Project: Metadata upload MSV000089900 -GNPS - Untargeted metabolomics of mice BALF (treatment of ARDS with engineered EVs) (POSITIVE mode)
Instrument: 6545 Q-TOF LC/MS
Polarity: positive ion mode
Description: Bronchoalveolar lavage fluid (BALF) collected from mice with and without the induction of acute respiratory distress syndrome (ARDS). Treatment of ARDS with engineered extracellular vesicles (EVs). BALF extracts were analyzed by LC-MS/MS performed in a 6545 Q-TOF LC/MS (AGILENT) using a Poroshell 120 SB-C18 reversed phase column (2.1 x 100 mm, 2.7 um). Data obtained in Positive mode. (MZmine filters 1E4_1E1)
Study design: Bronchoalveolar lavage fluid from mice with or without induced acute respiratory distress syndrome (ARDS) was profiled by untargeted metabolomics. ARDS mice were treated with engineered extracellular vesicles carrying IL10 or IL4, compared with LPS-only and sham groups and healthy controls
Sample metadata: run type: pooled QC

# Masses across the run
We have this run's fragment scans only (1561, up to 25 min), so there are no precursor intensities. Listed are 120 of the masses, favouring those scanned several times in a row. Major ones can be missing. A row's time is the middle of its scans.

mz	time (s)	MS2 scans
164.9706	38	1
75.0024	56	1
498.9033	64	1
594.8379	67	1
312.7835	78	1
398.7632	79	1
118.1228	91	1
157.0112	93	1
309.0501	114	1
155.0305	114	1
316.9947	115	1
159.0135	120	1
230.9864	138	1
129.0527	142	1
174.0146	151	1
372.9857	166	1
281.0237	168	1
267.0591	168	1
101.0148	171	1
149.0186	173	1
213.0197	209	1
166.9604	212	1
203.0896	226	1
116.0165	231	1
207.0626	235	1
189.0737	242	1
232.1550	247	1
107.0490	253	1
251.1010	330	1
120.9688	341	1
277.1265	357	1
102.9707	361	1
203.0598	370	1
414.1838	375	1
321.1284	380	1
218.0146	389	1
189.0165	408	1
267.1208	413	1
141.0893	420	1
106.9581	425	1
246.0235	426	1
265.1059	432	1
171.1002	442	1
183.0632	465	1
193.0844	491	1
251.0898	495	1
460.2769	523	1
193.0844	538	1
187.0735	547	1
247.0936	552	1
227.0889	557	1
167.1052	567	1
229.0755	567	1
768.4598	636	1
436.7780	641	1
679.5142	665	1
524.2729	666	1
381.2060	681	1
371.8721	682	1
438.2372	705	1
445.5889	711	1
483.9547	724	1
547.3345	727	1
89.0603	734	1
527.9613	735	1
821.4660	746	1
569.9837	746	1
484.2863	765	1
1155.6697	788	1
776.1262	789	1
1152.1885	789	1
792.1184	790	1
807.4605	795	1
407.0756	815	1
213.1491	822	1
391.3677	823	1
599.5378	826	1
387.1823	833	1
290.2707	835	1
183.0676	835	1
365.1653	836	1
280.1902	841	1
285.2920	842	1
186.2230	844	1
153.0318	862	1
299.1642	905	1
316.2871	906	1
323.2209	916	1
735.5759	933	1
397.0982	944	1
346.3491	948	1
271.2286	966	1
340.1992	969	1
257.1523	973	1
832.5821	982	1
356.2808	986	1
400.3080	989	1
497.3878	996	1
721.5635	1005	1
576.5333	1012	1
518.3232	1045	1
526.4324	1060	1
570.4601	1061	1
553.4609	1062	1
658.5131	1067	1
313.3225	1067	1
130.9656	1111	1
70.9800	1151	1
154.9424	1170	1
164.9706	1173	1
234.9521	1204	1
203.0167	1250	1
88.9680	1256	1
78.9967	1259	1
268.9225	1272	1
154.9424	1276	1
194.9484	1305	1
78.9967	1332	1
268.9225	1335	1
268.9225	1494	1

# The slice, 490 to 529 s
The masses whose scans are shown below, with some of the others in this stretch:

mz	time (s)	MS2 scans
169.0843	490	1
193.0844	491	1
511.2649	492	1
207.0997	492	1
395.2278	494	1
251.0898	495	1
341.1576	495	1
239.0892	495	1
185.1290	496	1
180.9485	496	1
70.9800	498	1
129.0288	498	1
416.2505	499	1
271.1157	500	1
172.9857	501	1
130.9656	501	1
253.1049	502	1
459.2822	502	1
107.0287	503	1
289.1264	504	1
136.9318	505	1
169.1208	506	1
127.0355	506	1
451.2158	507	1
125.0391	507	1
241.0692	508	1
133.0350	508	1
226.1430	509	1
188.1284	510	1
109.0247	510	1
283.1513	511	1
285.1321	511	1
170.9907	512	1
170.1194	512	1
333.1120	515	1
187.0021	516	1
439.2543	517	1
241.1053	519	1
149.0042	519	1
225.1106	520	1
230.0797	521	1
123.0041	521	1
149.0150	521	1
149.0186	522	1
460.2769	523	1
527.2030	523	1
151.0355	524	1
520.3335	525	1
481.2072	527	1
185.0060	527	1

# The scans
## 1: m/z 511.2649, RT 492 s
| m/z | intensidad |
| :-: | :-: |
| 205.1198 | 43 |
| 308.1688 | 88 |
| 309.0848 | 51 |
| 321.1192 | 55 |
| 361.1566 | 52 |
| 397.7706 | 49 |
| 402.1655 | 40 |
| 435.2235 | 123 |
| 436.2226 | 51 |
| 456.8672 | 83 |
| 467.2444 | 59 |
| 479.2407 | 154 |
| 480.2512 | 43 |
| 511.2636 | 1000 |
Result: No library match. No confident formula. Neutral losses: CH4O to 479.2407.

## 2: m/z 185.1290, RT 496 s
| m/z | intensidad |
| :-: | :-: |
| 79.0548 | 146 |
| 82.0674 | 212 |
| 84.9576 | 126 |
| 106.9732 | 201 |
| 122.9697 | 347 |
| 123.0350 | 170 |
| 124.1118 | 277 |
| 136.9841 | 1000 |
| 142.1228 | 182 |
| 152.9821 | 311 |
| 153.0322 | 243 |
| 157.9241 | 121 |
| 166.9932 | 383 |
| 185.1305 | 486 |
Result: Likely formula C9H16N2O2 ([M+H]+, ion C9H17N2O2+). Some main peaks are unassigned, so the spectrum may be mixed.

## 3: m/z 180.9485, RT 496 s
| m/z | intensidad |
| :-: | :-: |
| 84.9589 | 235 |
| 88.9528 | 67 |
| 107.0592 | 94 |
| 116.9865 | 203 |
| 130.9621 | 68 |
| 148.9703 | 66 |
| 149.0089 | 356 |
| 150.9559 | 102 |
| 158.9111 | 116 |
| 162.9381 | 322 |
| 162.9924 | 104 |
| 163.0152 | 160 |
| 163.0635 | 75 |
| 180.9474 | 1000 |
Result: Reads as inorganic or metal-containing ion. Confidence 0.80.

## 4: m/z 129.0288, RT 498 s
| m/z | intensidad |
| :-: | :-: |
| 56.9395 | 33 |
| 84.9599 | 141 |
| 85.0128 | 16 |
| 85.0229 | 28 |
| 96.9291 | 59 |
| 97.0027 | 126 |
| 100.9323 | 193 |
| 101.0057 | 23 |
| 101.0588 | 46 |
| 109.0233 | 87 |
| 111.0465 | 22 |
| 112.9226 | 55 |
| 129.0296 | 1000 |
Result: Reads as inorganic or metal-containing ion. Confidence 0.80.

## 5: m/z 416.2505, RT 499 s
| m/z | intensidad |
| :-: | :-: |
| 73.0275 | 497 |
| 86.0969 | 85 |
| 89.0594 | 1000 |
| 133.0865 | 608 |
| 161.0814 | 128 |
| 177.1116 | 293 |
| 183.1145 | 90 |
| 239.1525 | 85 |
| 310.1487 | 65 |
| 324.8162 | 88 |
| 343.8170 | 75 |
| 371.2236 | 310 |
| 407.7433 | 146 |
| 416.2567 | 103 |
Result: Likely formula C17H34O10 ([M+NH4]+, ion C17H38NO10+). Confidence 0.86. Likely class: Carboxylic acids and derivatives.
Peak assignments:
73.0275 C3H5O2+
89.0594 C4H9O2+
133.0865 C6H13O3+
161.0814 C7H13O4+
177.1116 C8H17O4+
Structure candidates for C17H34O10 [M+NH4]+, most likely first:
O=COCCOCCOCCOCCOCCOCCOCCOCCO (in silico) 21%
something else 79%

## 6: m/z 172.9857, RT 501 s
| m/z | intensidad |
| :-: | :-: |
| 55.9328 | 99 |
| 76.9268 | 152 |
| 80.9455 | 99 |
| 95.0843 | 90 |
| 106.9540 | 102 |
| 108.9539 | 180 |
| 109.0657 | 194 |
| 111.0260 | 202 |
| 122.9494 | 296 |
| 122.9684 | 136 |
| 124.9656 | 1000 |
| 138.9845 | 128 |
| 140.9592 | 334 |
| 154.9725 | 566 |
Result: Reads as inorganic or metal-containing ion. A better scan would help confirm this. Confidence 0.78.

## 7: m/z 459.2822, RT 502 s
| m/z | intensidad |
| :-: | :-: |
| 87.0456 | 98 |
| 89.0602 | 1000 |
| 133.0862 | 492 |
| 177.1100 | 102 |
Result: Likely decaethylene glycol, OCCOCCOCCOCCOCCOCCOCCOCCOCCOCCO (C20H42O11, [M+H]+). Confidence 0.81. Likely class: Organooxygen compounds.
Peak assignments:
89.0602 C4H9O2+ from *CCOCCO
133.0862 C6H13O3+ from *CCOCCOCCO
Structure candidates for C20H42O11 [M+H]+, most likely first:
decaethylene glycol, OCCOCCOCCOCCOCCOCCOCCOCCOCCOCCO 81%
something else 19%

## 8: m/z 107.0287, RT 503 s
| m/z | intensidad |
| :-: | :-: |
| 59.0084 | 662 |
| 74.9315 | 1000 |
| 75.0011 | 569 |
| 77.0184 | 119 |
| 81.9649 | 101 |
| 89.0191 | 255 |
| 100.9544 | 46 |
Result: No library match. No confident formula. Neutral losses: H2O to 89.0191, CH2O to 77.0184, CH4O to 75.0011.

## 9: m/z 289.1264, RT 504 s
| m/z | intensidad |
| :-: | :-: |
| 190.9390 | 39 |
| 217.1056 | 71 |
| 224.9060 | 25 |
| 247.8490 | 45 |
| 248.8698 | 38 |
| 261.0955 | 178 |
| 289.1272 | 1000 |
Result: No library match. Candidate ion formulas, none certain: C17H21O2S+ 0.33; C11H22NaO7+ 0.09. Neutral losses: C2H4 to 261.0955.

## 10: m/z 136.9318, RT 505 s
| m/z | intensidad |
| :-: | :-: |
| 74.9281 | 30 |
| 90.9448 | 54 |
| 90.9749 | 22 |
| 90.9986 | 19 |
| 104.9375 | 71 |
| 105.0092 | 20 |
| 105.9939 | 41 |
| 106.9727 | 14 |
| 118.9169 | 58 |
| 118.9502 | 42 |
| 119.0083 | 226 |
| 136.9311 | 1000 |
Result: Reads as inorganic or metal-containing ion. A better scan would help confirm this. Confidence 0.73.

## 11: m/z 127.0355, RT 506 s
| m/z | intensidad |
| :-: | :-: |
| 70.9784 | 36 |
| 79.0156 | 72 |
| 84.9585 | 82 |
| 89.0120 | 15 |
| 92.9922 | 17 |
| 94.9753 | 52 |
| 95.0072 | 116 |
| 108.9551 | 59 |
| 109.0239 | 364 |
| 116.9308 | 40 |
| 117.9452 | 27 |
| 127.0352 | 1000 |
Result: Reads as magnesium adduct ion (MgC3H7N2O2+). A better scan would help confirm this. Confidence 0.58.

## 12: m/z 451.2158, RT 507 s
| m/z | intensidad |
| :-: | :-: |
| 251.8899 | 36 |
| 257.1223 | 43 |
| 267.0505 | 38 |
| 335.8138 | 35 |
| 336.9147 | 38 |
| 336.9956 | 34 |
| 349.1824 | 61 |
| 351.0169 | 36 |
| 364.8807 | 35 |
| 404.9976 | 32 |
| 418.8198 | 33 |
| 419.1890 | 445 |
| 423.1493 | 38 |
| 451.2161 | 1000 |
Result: Ion formula probably C25H28FN4O3+. Confidence 0.54.
Peak assignments:
267.0505 C13H7N4O3+
419.1890 C24H24FN4O2+ (loss of CH4O)
451.2161 C25H28FN4O3+ (precursor)

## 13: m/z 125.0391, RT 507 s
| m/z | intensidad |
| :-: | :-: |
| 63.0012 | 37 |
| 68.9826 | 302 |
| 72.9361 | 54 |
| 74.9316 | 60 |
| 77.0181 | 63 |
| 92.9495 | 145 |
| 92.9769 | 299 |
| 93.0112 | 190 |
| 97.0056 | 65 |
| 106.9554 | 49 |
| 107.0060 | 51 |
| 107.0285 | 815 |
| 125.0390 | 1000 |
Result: Reads as aluminium adduct ion (AlC2H10O4+). Confidence 0.79.

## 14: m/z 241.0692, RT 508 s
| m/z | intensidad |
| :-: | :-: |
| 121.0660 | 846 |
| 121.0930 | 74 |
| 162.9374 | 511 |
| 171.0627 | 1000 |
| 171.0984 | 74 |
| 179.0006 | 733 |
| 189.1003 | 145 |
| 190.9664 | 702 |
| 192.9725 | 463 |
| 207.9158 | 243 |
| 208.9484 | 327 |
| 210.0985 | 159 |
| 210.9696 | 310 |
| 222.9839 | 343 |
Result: Ion formula C9H14NaO6+; adduct and structure open. A better scan would help confirm this. Some main peaks are unassigned, so the spectrum may be mixed.

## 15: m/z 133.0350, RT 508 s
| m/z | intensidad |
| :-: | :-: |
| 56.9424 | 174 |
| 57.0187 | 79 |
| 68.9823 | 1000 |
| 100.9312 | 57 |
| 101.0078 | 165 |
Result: Reads as magnesium adduct ion (MgC3H9O4+). Confidence 0.74.

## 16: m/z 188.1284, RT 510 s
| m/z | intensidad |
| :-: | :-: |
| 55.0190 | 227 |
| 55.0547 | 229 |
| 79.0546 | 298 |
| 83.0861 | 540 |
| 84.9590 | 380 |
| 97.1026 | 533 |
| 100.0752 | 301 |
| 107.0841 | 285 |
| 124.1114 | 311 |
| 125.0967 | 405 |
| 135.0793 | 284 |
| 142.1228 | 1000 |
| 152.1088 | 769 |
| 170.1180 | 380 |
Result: Likely formula C9H17NO3 ([M+H]+, ion C9H18NO3+). Confidence 0.81.
Peak assignments:
55.0190 C3H3O+
55.0547 C4H7+
79.0546 C6H7+
83.0861 C6H11+
97.1026 C7H13+ (loss of C2H5NO3)
100.0752 C5H10NO+ (loss of C4H8O2)
124.1114 C8H14N+ (loss of CH2O2 + H2O)
125.0967 C8H13O+ (loss of CH5NO2)
142.1228 C8H16NO+ (loss of CH2O2)
170.1180 C9H16NO2+ (loss of H2O)

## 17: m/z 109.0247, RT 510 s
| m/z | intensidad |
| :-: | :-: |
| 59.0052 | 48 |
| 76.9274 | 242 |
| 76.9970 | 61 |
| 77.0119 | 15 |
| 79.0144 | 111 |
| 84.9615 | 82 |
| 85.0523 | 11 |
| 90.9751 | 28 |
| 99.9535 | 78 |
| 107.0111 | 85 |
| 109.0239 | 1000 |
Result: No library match. No confident formula. Neutral losses: CH2O to 79.0144, CH4O to 76.9970.

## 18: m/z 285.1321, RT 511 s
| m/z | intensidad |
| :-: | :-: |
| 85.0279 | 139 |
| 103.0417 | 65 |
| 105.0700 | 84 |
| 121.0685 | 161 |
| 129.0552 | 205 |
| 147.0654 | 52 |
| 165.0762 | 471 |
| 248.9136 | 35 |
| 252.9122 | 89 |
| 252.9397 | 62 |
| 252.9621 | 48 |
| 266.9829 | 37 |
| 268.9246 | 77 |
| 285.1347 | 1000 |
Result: Ion formula probably C14H21O6+. A better scan would help confirm this. Confidence 0.73.
Peak assignments:
85.0279 C4H5O2+
105.0700 C8H9+
129.0552 C6H9O3+
147.0654 C6H11O4+
165.0762 C6H13O5+
285.1347 C14H21O6+ (precursor)

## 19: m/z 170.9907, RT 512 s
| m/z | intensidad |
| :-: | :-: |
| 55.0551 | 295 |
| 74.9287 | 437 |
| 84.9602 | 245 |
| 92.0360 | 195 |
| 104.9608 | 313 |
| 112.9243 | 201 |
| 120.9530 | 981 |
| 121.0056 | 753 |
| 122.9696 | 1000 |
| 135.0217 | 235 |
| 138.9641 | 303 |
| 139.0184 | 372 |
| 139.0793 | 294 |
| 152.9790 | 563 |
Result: Reads as inorganic or metal-containing ion. Confidence 0.80.

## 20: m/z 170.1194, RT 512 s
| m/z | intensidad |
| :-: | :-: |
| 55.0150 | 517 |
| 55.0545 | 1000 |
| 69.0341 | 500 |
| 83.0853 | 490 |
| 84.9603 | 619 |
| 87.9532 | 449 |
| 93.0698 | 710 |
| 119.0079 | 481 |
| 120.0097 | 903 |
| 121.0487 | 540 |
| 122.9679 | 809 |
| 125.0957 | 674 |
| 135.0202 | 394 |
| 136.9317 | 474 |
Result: Ion formula probably C9H16NO2+. A better scan would help confirm this. Some main peaks are unassigned, so the spectrum may be mixed.

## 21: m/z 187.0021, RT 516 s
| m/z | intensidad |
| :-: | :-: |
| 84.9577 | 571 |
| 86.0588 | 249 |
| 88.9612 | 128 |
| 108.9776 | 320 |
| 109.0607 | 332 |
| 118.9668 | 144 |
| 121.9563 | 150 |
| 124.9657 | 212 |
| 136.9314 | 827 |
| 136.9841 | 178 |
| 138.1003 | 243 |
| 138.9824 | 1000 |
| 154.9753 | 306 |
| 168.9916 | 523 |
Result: Reads as inorganic or metal-containing ion. Confidence 0.80.

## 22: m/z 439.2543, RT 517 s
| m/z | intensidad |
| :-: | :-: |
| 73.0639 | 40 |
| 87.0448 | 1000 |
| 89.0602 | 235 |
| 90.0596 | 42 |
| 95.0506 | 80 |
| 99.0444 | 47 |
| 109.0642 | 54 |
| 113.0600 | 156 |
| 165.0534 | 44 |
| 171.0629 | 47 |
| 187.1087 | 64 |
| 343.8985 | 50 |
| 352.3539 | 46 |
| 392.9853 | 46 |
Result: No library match. No confident formula.

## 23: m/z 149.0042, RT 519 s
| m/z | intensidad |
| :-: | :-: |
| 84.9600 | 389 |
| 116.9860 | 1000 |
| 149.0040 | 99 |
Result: Reads as inorganic or metal-containing ion. Confidence 0.80.

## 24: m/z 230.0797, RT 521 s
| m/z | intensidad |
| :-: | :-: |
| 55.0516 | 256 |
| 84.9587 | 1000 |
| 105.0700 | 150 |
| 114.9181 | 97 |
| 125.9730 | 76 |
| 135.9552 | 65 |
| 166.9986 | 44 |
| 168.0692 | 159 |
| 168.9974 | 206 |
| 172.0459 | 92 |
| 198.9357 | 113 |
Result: Ion formula probably C11H13NNaO3+. This ion alone may not settle the call. Some main peaks are unassigned, so the spectrum may be mixed.

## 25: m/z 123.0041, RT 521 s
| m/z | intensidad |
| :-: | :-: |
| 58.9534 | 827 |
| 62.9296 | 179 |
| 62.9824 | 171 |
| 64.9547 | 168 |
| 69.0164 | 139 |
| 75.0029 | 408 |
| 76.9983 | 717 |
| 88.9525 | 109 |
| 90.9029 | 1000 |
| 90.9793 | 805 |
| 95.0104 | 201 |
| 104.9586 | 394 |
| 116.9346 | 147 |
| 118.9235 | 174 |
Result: Reads as inorganic or metal-containing ion. A better scan would help confirm this. Confidence 0.75.

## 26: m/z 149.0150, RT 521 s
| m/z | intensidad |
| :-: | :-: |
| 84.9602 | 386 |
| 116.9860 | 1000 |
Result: Reads as inorganic or metal-containing ion. Confidence 0.80.

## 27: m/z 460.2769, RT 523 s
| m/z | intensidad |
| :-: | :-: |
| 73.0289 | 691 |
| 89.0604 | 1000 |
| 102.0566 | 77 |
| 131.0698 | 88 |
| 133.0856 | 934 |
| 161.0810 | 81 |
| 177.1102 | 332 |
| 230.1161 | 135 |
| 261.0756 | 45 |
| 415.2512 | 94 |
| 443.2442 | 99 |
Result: Likely formula C19H38O11 ([M+NH4]+, ion C19H42NO11+). Confidence 0.94. Likely class: Carboxylic acids and derivatives.
Peak assignments:
73.0289 C3H5O2+
89.0604 C4H9O2+
131.0698 C6H11O3+
133.0856 C6H13O3+
161.0810 C7H13O4+
Structure candidates for C19H38O11 [M+NH4]+, most likely first:
O=COCCOCCOCCOCCOCCOCCOCCOCCOCCO (in silico) 21%
something else 79%

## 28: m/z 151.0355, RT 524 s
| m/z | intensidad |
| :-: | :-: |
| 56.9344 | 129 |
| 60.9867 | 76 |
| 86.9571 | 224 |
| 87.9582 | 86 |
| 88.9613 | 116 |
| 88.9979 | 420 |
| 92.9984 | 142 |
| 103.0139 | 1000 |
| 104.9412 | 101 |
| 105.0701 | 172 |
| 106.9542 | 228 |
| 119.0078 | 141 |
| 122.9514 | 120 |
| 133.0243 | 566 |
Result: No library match. No confident formula. Neutral losses: H2O to 133.0243.

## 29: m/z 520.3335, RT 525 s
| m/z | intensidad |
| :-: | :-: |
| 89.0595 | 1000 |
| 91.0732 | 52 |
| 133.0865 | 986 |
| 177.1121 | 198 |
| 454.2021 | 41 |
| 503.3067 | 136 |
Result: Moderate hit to undecaethylene glycol, OCCOCCOCCOCCOCCOCCOCCOCCOCCOCCOCCO; C22H46O12 as [M+NH4]+. The formula is firmer than the structure. Belongs to Organic oxygen compounds / Organooxygen compounds.
Peak assignments:
89.0595 C4H9O2+
133.0865 C6H13O3+
177.1121 C8H17O4+
503.3067 C22H47O12+ (loss of NH3)

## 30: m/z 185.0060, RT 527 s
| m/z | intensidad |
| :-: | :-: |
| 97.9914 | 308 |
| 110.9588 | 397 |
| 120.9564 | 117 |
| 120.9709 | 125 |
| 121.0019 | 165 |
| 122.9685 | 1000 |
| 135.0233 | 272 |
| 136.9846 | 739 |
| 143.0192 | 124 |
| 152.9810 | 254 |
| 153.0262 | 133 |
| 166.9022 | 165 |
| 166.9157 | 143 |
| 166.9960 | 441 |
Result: Reads as inorganic or metal-containing ion. A better scan would help confirm this. Confidence 0.78.

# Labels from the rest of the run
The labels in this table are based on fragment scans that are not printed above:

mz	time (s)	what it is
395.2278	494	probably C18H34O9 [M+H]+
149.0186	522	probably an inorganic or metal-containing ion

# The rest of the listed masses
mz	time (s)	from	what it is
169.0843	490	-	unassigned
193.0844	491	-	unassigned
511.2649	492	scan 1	unassigned
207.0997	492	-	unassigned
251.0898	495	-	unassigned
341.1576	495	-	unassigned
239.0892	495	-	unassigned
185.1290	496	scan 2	probably C9H16N2O2 [M+H]+ (the spectrum may be mixed)
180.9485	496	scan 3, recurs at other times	probably an inorganic or metal-containing ion (perhaps background, or a peak's tail)
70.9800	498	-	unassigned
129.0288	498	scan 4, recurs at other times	probably an inorganic or metal-containing ion (perhaps background, or a peak's tail)
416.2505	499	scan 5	probably C17H34O10 [M+NH4]+
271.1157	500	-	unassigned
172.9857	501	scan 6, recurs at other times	probably an inorganic or metal-containing ion (perhaps background, or a peak's tail)
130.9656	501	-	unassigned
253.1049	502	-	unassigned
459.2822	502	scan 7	likely decaethylene glycol, C20H42O11 [M+H]+, usually a lab contaminant
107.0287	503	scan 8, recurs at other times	unassigned (perhaps background, or a peak's tail)
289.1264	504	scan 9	unassigned
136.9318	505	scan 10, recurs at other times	probably an inorganic or metal-containing ion (perhaps background, or a peak's tail)
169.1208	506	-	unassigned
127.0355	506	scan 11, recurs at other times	probably a magnesium adduct ion (perhaps background, or a peak's tail)
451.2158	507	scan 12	tentatively C25H28FN4O3+
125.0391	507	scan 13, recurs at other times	probably an aluminium adduct ion (perhaps background, or a peak's tail)
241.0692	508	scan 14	probably C9H14NaO6+ (the spectrum may be mixed)
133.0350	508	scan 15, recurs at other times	probably a magnesium adduct ion (perhaps background, or a peak's tail)
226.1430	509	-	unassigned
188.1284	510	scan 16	probably C9H17NO3 [M+H]+
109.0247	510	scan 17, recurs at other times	unassigned (perhaps background, or a peak's tail)
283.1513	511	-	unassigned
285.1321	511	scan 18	tentatively C14H21O6+
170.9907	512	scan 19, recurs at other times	probably an inorganic or metal-containing ion (perhaps background, or a peak's tail)
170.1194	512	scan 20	tentatively C9H16NO2+ (the spectrum may be mixed)
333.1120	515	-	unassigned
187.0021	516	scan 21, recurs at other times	probably an inorganic or metal-containing ion (perhaps background, or a peak's tail)
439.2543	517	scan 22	unassigned
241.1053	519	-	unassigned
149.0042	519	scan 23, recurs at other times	probably an inorganic or metal-containing ion (perhaps background, or a peak's tail)
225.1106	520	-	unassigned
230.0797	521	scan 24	tentatively C11H13NNaO3+ (the spectrum may be mixed)
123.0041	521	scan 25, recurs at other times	probably an inorganic or metal-containing ion (perhaps background, or a peak's tail)
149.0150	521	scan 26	probably an inorganic or metal-containing ion
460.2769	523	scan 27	probably C19H38O11 [M+NH4]+
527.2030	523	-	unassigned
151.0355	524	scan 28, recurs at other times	unassigned (perhaps background, or a peak's tail)
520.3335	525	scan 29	tentatively undecaethylene glycol or an isomer, C22H46O12 [M+NH4]+, usually a lab contaminant
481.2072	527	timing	probably [M+K]+ of the molecule that gives 460.2769 (C19H38O11)
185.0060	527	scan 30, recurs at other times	probably an inorganic or metal-containing ion (perhaps background, or a peak's tail)

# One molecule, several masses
- At 523 s, 2 masses probably come from one molecule, C19H38O11: 460.2769 [M+NH4]+ and 481.2072 [M+K]+.